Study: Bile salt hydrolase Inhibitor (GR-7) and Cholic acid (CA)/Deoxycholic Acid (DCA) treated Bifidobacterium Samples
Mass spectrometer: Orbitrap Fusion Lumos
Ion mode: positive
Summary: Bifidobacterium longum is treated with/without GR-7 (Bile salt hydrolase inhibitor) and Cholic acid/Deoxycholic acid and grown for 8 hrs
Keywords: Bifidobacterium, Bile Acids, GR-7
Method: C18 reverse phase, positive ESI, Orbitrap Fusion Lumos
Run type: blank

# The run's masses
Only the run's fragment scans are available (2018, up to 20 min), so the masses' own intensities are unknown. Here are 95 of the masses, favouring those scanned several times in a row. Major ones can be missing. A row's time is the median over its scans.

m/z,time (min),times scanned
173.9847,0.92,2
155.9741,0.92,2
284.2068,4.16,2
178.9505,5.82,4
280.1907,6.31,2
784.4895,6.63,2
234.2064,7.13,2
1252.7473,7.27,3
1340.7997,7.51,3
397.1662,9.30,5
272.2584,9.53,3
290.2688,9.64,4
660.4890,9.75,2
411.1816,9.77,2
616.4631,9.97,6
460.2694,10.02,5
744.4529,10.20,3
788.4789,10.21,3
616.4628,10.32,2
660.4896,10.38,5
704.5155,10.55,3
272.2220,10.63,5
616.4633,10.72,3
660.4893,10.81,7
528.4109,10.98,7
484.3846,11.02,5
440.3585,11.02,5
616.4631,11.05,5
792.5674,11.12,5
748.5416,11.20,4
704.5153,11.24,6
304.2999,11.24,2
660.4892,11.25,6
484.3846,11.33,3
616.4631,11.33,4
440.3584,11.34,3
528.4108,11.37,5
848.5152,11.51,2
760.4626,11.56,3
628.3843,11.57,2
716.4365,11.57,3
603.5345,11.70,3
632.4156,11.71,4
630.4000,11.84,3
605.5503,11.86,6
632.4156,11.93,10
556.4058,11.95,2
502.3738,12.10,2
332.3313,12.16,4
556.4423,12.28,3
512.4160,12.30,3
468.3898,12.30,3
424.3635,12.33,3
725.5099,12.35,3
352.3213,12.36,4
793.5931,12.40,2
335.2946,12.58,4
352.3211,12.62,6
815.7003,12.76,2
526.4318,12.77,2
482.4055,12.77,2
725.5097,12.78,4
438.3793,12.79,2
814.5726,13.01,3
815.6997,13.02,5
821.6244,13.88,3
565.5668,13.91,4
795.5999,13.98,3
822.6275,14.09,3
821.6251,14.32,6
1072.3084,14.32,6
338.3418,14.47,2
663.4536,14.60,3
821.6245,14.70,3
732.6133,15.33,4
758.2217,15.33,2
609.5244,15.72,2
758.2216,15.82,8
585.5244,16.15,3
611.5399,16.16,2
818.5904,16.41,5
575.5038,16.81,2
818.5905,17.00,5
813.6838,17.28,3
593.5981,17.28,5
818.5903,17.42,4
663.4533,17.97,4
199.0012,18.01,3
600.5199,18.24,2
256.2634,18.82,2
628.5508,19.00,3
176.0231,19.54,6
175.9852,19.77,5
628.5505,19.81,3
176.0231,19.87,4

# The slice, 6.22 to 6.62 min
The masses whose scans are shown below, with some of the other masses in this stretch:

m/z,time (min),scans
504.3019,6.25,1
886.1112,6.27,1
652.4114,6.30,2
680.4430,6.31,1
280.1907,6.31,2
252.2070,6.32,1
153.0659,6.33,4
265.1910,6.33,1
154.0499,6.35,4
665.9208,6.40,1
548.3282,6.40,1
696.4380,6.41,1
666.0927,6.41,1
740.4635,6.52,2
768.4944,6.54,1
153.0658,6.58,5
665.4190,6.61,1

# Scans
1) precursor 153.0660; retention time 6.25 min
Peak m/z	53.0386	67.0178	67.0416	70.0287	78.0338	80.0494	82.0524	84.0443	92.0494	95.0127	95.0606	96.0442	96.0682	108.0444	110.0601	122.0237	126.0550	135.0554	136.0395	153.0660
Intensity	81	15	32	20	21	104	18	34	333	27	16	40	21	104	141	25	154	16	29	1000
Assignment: N1-Methyl-2-pyridone-5-carboxamide, Cn1cc(C(N)=O)ccc1=O or a close isomer (C7H8N2O2, [M+H]+).
Peak assignments:
  53.0386: C4H5+ loss of C3H4N2O2
  67.0178: C4H3O+ loss of C3H6N2O
  70.0287: C3H4NO+ loss of C4H5NO
  78.0338: C5H4N+ loss of C2H5NO2
  80.0494: C5H6N+ loss of C2H3NO2
  84.0443: C4H6NO+ loss of C3H3NO
  92.0494: C6H6N+ loss of CH3NO2
  95.0127: C5H3O2+ loss of C2H6N2
  95.0606: C5H7N2+ loss of C2H2O2
  96.0442: C5H6NO+ loss of C2H3NO
  108.0444: C6H6NO+ loss of CH3NO
  110.0601: C6H8NO+ loss of HNCO
  122.0237: C6H4NO2+ loss of CH5N
  126.0550: C6H8NO2+ loss of HCN
  135.0554: C7H7N2O+ loss of H2O
  136.0395: C7H6NO2+ loss of NH3
  153.0660: precursor
Candidates for C7H8N2O2 [M+H]+, with the chance of each:
  N1-Methyl-2-pyridone-5-carboxamide, Cn1cc(C(N)=O)ccc1=O 0.48
  something else 0.52

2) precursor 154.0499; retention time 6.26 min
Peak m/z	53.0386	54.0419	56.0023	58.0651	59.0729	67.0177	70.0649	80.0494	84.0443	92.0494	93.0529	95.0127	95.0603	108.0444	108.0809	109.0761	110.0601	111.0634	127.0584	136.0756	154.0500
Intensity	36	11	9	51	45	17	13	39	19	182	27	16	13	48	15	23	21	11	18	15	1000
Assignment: Likely formula C7H7NO3 ([M+H]+, ion C7H8NO3+).
Peak assignments:
  53.0386: C4H5+ loss of C3H3NO3
  67.0177: C4H3O+ loss of C3H5NO2
  70.0649: C4H8N+ loss of C3O3
  80.0494: C5H6N+ loss of C2H2O3
  84.0443: C4H6NO+ loss of C3H2O2
  92.0494: C6H6N+ loss of CH2O3
  95.0127: C5H3O2+ loss of C2H5NO
  108.0444: C6H6NO+ loss of CH2O2
  110.0601: C6H8NO+ loss of CO2
  154.0500: precursor

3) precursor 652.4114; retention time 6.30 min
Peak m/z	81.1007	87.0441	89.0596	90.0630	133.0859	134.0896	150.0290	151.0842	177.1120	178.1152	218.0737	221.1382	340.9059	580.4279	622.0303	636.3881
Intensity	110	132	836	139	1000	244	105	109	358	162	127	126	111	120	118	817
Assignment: [M+NH4]+ of C28H58O15, probably HO-PEG14-OH, OCCOCCOCCOCCOCCOCCOCCOCCOCCOCCOCCOCCOCCOCCO. A better scan would help confirm this.
Peak assignments:
  87.0441: C4H7O2+
  89.0596: C4H9O2+
  133.0859: C6H13O3+
  177.1120: C8H17O4+
  221.1382: C10H21O5+
Candidates for C28H58O15 [M+NH4]+, with the chance of each:
  HO-PEG14-OH, OCCOCCOCCOCCOCCOCCOCCOCCOCCOCCOCCOCCOCCOCCO 0.76
  something else 0.24

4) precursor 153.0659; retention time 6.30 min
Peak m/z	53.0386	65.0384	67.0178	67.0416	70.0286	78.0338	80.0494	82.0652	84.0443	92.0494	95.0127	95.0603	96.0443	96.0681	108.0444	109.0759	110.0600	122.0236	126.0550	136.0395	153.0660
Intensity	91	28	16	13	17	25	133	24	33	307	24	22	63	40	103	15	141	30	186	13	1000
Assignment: Level 3: C7H8N2O2 | [M+H]+ | N1-Methyl-2-pyridone-5-carboxamide or isomer | O=c1ccc(C(=N)O)cn1C The spectrum does not separate it from Cn1ccc(=O)c(C(=N)O)c1.
Peak assignments:
  53.0386: C4H5+ loss of C3H4N2O2
  65.0384: C5H5+ loss of C2H4N2O2
  70.0286: C3H4NO+ loss of C4H5NO
  78.0338: C5H4N+ loss of C2H5NO2
  80.0494: C5H6N+ loss of C2H3NO2
  82.0652: C5H8N+ loss of C2HNO2
  84.0443: C4H6NO+ loss of C3H3NO
  92.0494: C6H6N+ loss of CH3NO2
  108.0444: C6H6NO+ loss of CH3NO
  110.0600: C6H8NO+ loss of HNCO
  122.0236: C6H4NO2+ loss of CH5N
  136.0395: C7H6NO2+ loss of NH3
  153.0660: precursor

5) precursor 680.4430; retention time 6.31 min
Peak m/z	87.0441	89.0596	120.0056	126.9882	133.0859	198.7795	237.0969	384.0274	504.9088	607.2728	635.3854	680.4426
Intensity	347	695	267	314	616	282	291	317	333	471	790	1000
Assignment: Likely formula C30H62O15 ([M+NH4]+, ion C30H66NO15+).
Peak assignments:
  87.0441: C4H7O2+
  89.0596: C4H9O2+
  133.0859: C6H13O3+
  237.0969: C9H17O7+
  635.3854: C28H59O15+ loss of C2H7N
  680.4426: precursor
Candidates for C30H62O15 [M+NH4]+, with the chance of each:
  OCCOCCOCCOCCOCCOCCOCCCCOCCOCCOCCOCCOCCOCCOCCO 0.42
  something else 0.58

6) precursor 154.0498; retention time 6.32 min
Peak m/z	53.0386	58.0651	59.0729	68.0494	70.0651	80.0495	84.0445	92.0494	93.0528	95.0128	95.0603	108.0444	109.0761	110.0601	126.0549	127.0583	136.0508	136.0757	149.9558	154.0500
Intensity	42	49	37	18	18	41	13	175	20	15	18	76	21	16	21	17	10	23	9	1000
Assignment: Likely formula C7H7NO3 ([M+H]+, ion C7H8NO3+).
Peak assignments:
  53.0386: C4H5+ loss of C3H3NO3
  68.0494: C4H6N+ loss of C3H2O3
  70.0651: C4H8N+ loss of C3O3
  80.0495: C5H6N+ loss of C2H2O3
  84.0445: C4H6NO+ loss of C3H2O2
  92.0494: C6H6N+ loss of CH2O3
  95.0128: C5H3O2+ loss of C2H5NO
  108.0444: C6H6NO+ loss of CH2O2
  110.0601: C6H8NO+ loss of CO2
  126.0549: C6H8NO2+ loss of CO
  154.0500: precursor

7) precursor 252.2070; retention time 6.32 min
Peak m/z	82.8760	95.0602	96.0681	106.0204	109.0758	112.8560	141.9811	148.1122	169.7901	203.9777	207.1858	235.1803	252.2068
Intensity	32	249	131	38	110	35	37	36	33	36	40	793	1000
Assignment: Likely formula C14H25N3O ([M+H]+, ion C14H26N3O+).
Peak assignments:
  95.0602: C5H7N2+ loss of C9H19NO
  109.0758: C6H9N2+ loss of C8H17NO
  148.1122: C10H14N+ loss of C4H12N2O
  207.1858: C13H23N2+ loss of CH3NO
  235.1803: C14H23N2O+ loss of NH3
  252.2068: precursor

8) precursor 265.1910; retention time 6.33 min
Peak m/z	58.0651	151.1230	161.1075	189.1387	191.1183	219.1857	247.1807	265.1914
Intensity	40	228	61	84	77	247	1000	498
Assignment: Composition C15H25N2O2+; not identified further.
Peak assignments:
  58.0651: C3H8N+
  151.1230: C9H15N2+ loss of C6H10O2
  161.1075: C10H13N2+ loss of C5H12O2
  189.1387: C12H17N2+ loss of C3H8O2
  191.1183: C11H15N2O+ loss of C4H10O
  219.1857: C14H23N2+ loss of CH2O2
  247.1807: C15H23N2O+ loss of H2O
  265.1914: precursor

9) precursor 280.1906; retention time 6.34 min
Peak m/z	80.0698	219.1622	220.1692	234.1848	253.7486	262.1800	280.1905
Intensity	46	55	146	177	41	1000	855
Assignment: Likely formula C16H25NO3 ([M+H]+, ion C16H26NO3+).
Peak assignments:
  220.1692: C14H22NO+ loss of C2H4O2
  234.1848: C15H24NO+ loss of CH2O2
  262.1800: C16H24NO2+ loss of H2O
  280.1905: precursor

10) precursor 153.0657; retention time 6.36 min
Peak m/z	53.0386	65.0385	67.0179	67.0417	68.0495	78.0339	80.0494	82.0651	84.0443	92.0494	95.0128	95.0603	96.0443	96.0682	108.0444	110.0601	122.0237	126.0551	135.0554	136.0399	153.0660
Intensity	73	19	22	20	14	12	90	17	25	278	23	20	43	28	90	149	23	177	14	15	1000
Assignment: N1-Methyl-2-pyridone-5-carboxamide, Cn1cc(C(N)=O)ccc1=O or a close isomer (C7H8N2O2, [M+H]+).
Peak assignments:
  53.0386: C4H5+ loss of C3H4N2O2
  65.0385: C5H5+ loss of C2H4N2O2
  67.0179: C4H3O+ loss of C3H6N2O
  68.0495: C4H6N+ loss of C3H3NO2
  78.0339: C5H4N+ loss of C2H5NO2
  80.0494: C5H6N+ loss of C2H3NO2
  82.0651: C5H8N+ loss of C2HNO2
  84.0443: C4H6NO+ loss of C3H3NO
  92.0494: C6H6N+ loss of CH3NO2
  95.0128: C5H3O2+ loss of C2H6N2
  95.0603: C5H7N2+ loss of C2H2O2
  96.0443: C5H6NO+ loss of C2H3NO
  108.0444: C6H6NO+ loss of CH3NO
  110.0601: C6H8NO+ loss of HNCO
  122.0237: C6H4NO2+ loss of CH5N
  126.0551: C6H8NO2+ loss of HCN
  135.0554: C7H7N2O+ loss of H2O
  136.0399: C7H6NO2+ loss of NH3
  153.0660: precursor
Candidates for C7H8N2O2 [M+H]+, with the chance of each:
  N1-Methyl-2-pyridone-5-carboxamide, Cn1cc(C(N)=O)ccc1=O 0.48
  something else 0.52

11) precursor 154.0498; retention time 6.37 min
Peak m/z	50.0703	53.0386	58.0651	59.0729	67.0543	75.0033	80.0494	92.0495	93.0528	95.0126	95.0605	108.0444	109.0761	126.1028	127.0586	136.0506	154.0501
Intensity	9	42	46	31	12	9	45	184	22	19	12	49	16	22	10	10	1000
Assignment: Likely formula C7H7NO3 ([M+H]+, ion C7H8NO3+).
Peak assignments:
  53.0386: C4H5+ loss of C3H3NO3
  67.0543: C5H7+ loss of C2HNO3
  80.0494: C5H6N+ loss of C2H2O3
  92.0495: C6H6N+ loss of CH2O3
  95.0126: C5H3O2+ loss of C2H5NO
  108.0444: C6H6NO+ loss of CH2O2
  154.0501: precursor

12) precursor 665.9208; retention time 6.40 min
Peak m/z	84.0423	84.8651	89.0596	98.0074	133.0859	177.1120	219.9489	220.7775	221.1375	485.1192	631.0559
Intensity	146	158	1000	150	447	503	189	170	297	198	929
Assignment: Fragments with one fitting formula: 133.0859 C6H13O3+, 89.0596 C4H9O2+. Commonly read as 133.0859 (polyethylene glycol unit), 89.0596 (polyethylene glycol unit), though other structures fit.

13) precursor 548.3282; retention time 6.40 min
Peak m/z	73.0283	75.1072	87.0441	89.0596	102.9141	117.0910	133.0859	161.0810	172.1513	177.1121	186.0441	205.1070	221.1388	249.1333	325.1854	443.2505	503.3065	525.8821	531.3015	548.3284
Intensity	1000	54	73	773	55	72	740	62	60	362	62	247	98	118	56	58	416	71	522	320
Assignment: Likely formula C23H46O13 ([M+NH4]+, ion C23H50NO13+).
Peak assignments:
  73.0283: C3H5O2+
  87.0441: C4H7O2+
  89.0596: C4H9O2+
  117.0910: C6H13O2+
  133.0859: C6H13O3+
  161.0810: C7H13O4+
  177.1121: C8H17O4+
  205.1070: C9H17O5+
  221.1388: C10H21O5+
  249.1333: C11H21O6+
  325.1854: C14H29O8+
  503.3065: C22H47O12+ loss of CH3NO
  531.3015: C23H47O13+ loss of NH3
  548.3284: precursor
Candidates for C23H46O13 [M+NH4]+, with the chance of each:
  O=COCCOCCOCCOCCOCCOCCOCCOCCOCCOCCOCCO (in silico) 0.20
  something else 0.80

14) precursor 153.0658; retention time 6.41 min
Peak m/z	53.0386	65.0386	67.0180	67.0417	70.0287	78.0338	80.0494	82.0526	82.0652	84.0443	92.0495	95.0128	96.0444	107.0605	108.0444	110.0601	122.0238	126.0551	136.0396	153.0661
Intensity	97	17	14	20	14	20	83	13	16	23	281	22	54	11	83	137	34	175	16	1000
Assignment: N1-Methyl-2-pyridone-5-carboxamide, Cn1cc(C(N)=O)ccc1=O or a close isomer (C7H8N2O2, [M+H]+). Class: Pyridines and derivatives.
Peak assignments:
  53.0386: C4H5+ loss of C3H4N2O2
  65.0386: C5H5+ loss of C2H4N2O2
  67.0180: C4H3O+ loss of C3H6N2O
  70.0287: C3H4NO+ loss of C4H5NO
  78.0338: C5H4N+ loss of C2H5NO2
  80.0494: C5H6N+ loss of C2H3NO2
  82.0652: C5H8N+ loss of C2HNO2
  84.0443: C4H6NO+ loss of C3H3NO
  92.0495: C6H6N+ loss of CH3NO2
  95.0128: C5H3O2+ loss of C2H6N2
  96.0444: C5H6NO+ loss of C2H3NO
  107.0605: C6H7N2+ loss of CH2O2
  108.0444: C6H6NO+ loss of CH3NO
  110.0601: C6H8NO+ loss of HNCO
  122.0238: C6H4NO2+ loss of CH5N
  126.0551: C6H8NO2+ loss of HCN
  136.0396: C7H6NO2+ loss of NH3
  153.0661: precursor
Candidates for C7H8N2O2 [M+H]+, with the chance of each:
  N1-Methyl-2-pyridone-5-carboxamide, Cn1cc(C(N)=O)ccc1=O 0.48
  something else 0.52

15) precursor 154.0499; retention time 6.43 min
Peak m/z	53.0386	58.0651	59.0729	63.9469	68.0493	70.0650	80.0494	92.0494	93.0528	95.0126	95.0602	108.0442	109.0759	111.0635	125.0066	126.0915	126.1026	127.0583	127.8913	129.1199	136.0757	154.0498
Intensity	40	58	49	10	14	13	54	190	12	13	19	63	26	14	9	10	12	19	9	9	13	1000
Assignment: Likely formula C7H7NO3 ([M+H]+, ion C7H8NO3+).
Peak assignments:
  53.0386: C4H5+ loss of C3H3NO3
  68.0493: C4H6N+ loss of C3H2O3
  70.0650: C4H8N+ loss of C3O3
  80.0494: C5H6N+ loss of C2H2O3
  92.0494: C6H6N+ loss of CH2O3
  95.0126: C5H3O2+ loss of C2H5NO
  108.0442: C6H6NO+ loss of CH2O2
  154.0498: precursor

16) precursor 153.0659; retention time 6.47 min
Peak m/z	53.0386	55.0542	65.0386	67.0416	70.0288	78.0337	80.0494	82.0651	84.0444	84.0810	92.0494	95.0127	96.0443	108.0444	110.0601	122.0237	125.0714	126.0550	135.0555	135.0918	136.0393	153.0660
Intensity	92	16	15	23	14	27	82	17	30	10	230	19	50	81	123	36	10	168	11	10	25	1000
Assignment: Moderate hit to N1-Methyl-2-pyridone-5-carboxamide, Cn1cc(C(=N)O)ccc1=O; C7H8N2O2 as [M+H]+. The formula is firmer than the structure.
Peak assignments:
  53.0386: C4H5+ loss of C3H4N2O2
  55.0542: C4H7+ loss of C3H2N2O2
  65.0386: C5H5+ loss of C2H4N2O2
  70.0288: C3H4NO+ loss of C4H5NO
  78.0337: C5H4N+ loss of C2H5NO2
  80.0494: C5H6N+ loss of C2H3NO2
  82.0651: C5H8N+ loss of C2HNO2
  84.0444: C4H6NO+ loss of C3H3NO
  92.0494: C6H6N+ loss of CH3NO2
  108.0444: C6H6NO+ loss of CH3NO
  110.0601: C6H8NO+ loss of HNCO
  122.0237: C6H4NO2+ loss of CH5N
  135.0555: C7H7N2O+ loss of H2O
  136.0393: C7H6NO2+ loss of NH3
  153.0660: precursor

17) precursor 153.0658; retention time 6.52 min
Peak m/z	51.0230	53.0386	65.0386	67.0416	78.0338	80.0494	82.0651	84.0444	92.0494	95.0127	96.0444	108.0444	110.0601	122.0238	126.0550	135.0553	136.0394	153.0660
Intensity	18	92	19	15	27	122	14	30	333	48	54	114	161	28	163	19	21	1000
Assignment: N1-Methyl-2-pyridone-5-carboxamide, Cn1cc(C(N)=O)ccc1=O or a close isomer (C7H8N2O2, [M+H]+). Class: Pyridines and derivatives.
Peak assignments:
  51.0230: C4H3+ loss of C3H6N2O2
  53.0386: C4H5+ loss of C3H4N2O2
  65.0386: C5H5+ loss of C2H4N2O2
  78.0338: C5H4N+ loss of C2H5NO2
  80.0494: C5H6N+ loss of C2H3NO2
  82.0651: C5H8N+ loss of C2HNO2
  84.0444: C4H6NO+ loss of C3H3NO
  92.0494: C6H6N+ loss of CH3NO2
  95.0127: C5H3O2+ loss of C2H6N2
  96.0444: C5H6NO+ loss of C2H3NO
  108.0444: C6H6NO+ loss of CH3NO
  110.0601: C6H8NO+ loss of HNCO
  122.0238: C6H4NO2+ loss of CH5N
  126.0550: C6H8NO2+ loss of HCN
  135.0553: C7H7N2O+ loss of H2O
  136.0394: C7H6NO2+ loss of NH3
  153.0660: precursor
Candidates for C7H8N2O2 [M+H]+, with the chance of each:
  N1-Methyl-2-pyridone-5-carboxamide, Cn1cc(C(N)=O)ccc1=O 0.48
  something else 0.52

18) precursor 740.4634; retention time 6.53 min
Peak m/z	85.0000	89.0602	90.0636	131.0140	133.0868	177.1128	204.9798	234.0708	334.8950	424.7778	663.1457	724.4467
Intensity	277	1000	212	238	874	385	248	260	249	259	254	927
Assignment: Tentative composition C32H70NO17+. A better scan would help confirm this.

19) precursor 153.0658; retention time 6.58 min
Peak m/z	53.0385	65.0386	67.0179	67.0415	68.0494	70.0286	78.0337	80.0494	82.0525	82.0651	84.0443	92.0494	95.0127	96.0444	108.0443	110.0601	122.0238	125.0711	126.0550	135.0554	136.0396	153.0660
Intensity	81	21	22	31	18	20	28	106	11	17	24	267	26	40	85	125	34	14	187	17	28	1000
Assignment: C7H8N2O2, [M+H]+: N1-Methyl-2-pyridone-5-carboxamide or an isomer (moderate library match). Cn1cc(C(=N)O)ccc1=O The isomer Cn1ccc(=O)c(C(=N)O)c1 fits about as well.
Peak assignments:
  53.0385: C4H5+ loss of C3H4N2O2
  65.0386: C5H5+ loss of C2H4N2O2
  68.0494: C4H6N+ loss of C3H3NO2
  70.0286: C3H4NO+ loss of C4H5NO
  78.0337: C5H4N+ loss of C2H5NO2
  80.0494: C5H6N+ loss of C2H3NO2
  82.0651: C5H8N+ loss of C2HNO2
  84.0443: C4H6NO+ loss of C3H3NO
  92.0494: C6H6N+ loss of CH3NO2
  108.0443: C6H6NO+ loss of CH3NO
  110.0601: C6H8NO+ loss of HNCO
  122.0238: C6H4NO2+ loss of CH5N
  135.0554: C7H7N2O+ loss of H2O
  136.0396: C7H6NO2+ loss of NH3
  153.0660: precursor

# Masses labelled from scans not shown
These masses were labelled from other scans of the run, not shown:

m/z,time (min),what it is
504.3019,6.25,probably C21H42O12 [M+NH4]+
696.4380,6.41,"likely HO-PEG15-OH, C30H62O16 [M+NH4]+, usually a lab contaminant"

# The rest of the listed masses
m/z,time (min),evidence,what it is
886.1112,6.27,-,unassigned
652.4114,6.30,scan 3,"likely HO-PEG14-OH, C28H58O15 [M+NH4]+, usually a lab contaminant"
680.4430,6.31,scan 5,probably C30H62O15 [M+NH4]+
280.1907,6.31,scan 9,probably C16H25NO3 [M+H]+
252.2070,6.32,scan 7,probably C14H25N3O [M+H]+
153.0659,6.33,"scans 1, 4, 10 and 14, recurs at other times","N1-Methyl-2-pyridone-5-carboxamide or an isomer, C7H8N2O2 [M+H]+ (perhaps background, or a peak's tail)"
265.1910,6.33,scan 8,C15H25N2O2+
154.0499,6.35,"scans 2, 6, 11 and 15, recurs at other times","probably C7H7NO3 [M+H]+ (perhaps background, or a peak's tail)"
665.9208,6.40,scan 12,unassigned
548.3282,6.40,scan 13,probably C23H46O13 [M+NH4]+
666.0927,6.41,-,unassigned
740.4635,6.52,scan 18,"tentatively C32H70NO17+, in a PEG-type series, so probably a contaminant"
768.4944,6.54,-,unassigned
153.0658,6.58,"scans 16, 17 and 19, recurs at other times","N1-Methyl-2-pyridone-5-carboxamide or an isomer, C7H8N2O2 [M+H]+ (perhaps background, or a peak's tail)"
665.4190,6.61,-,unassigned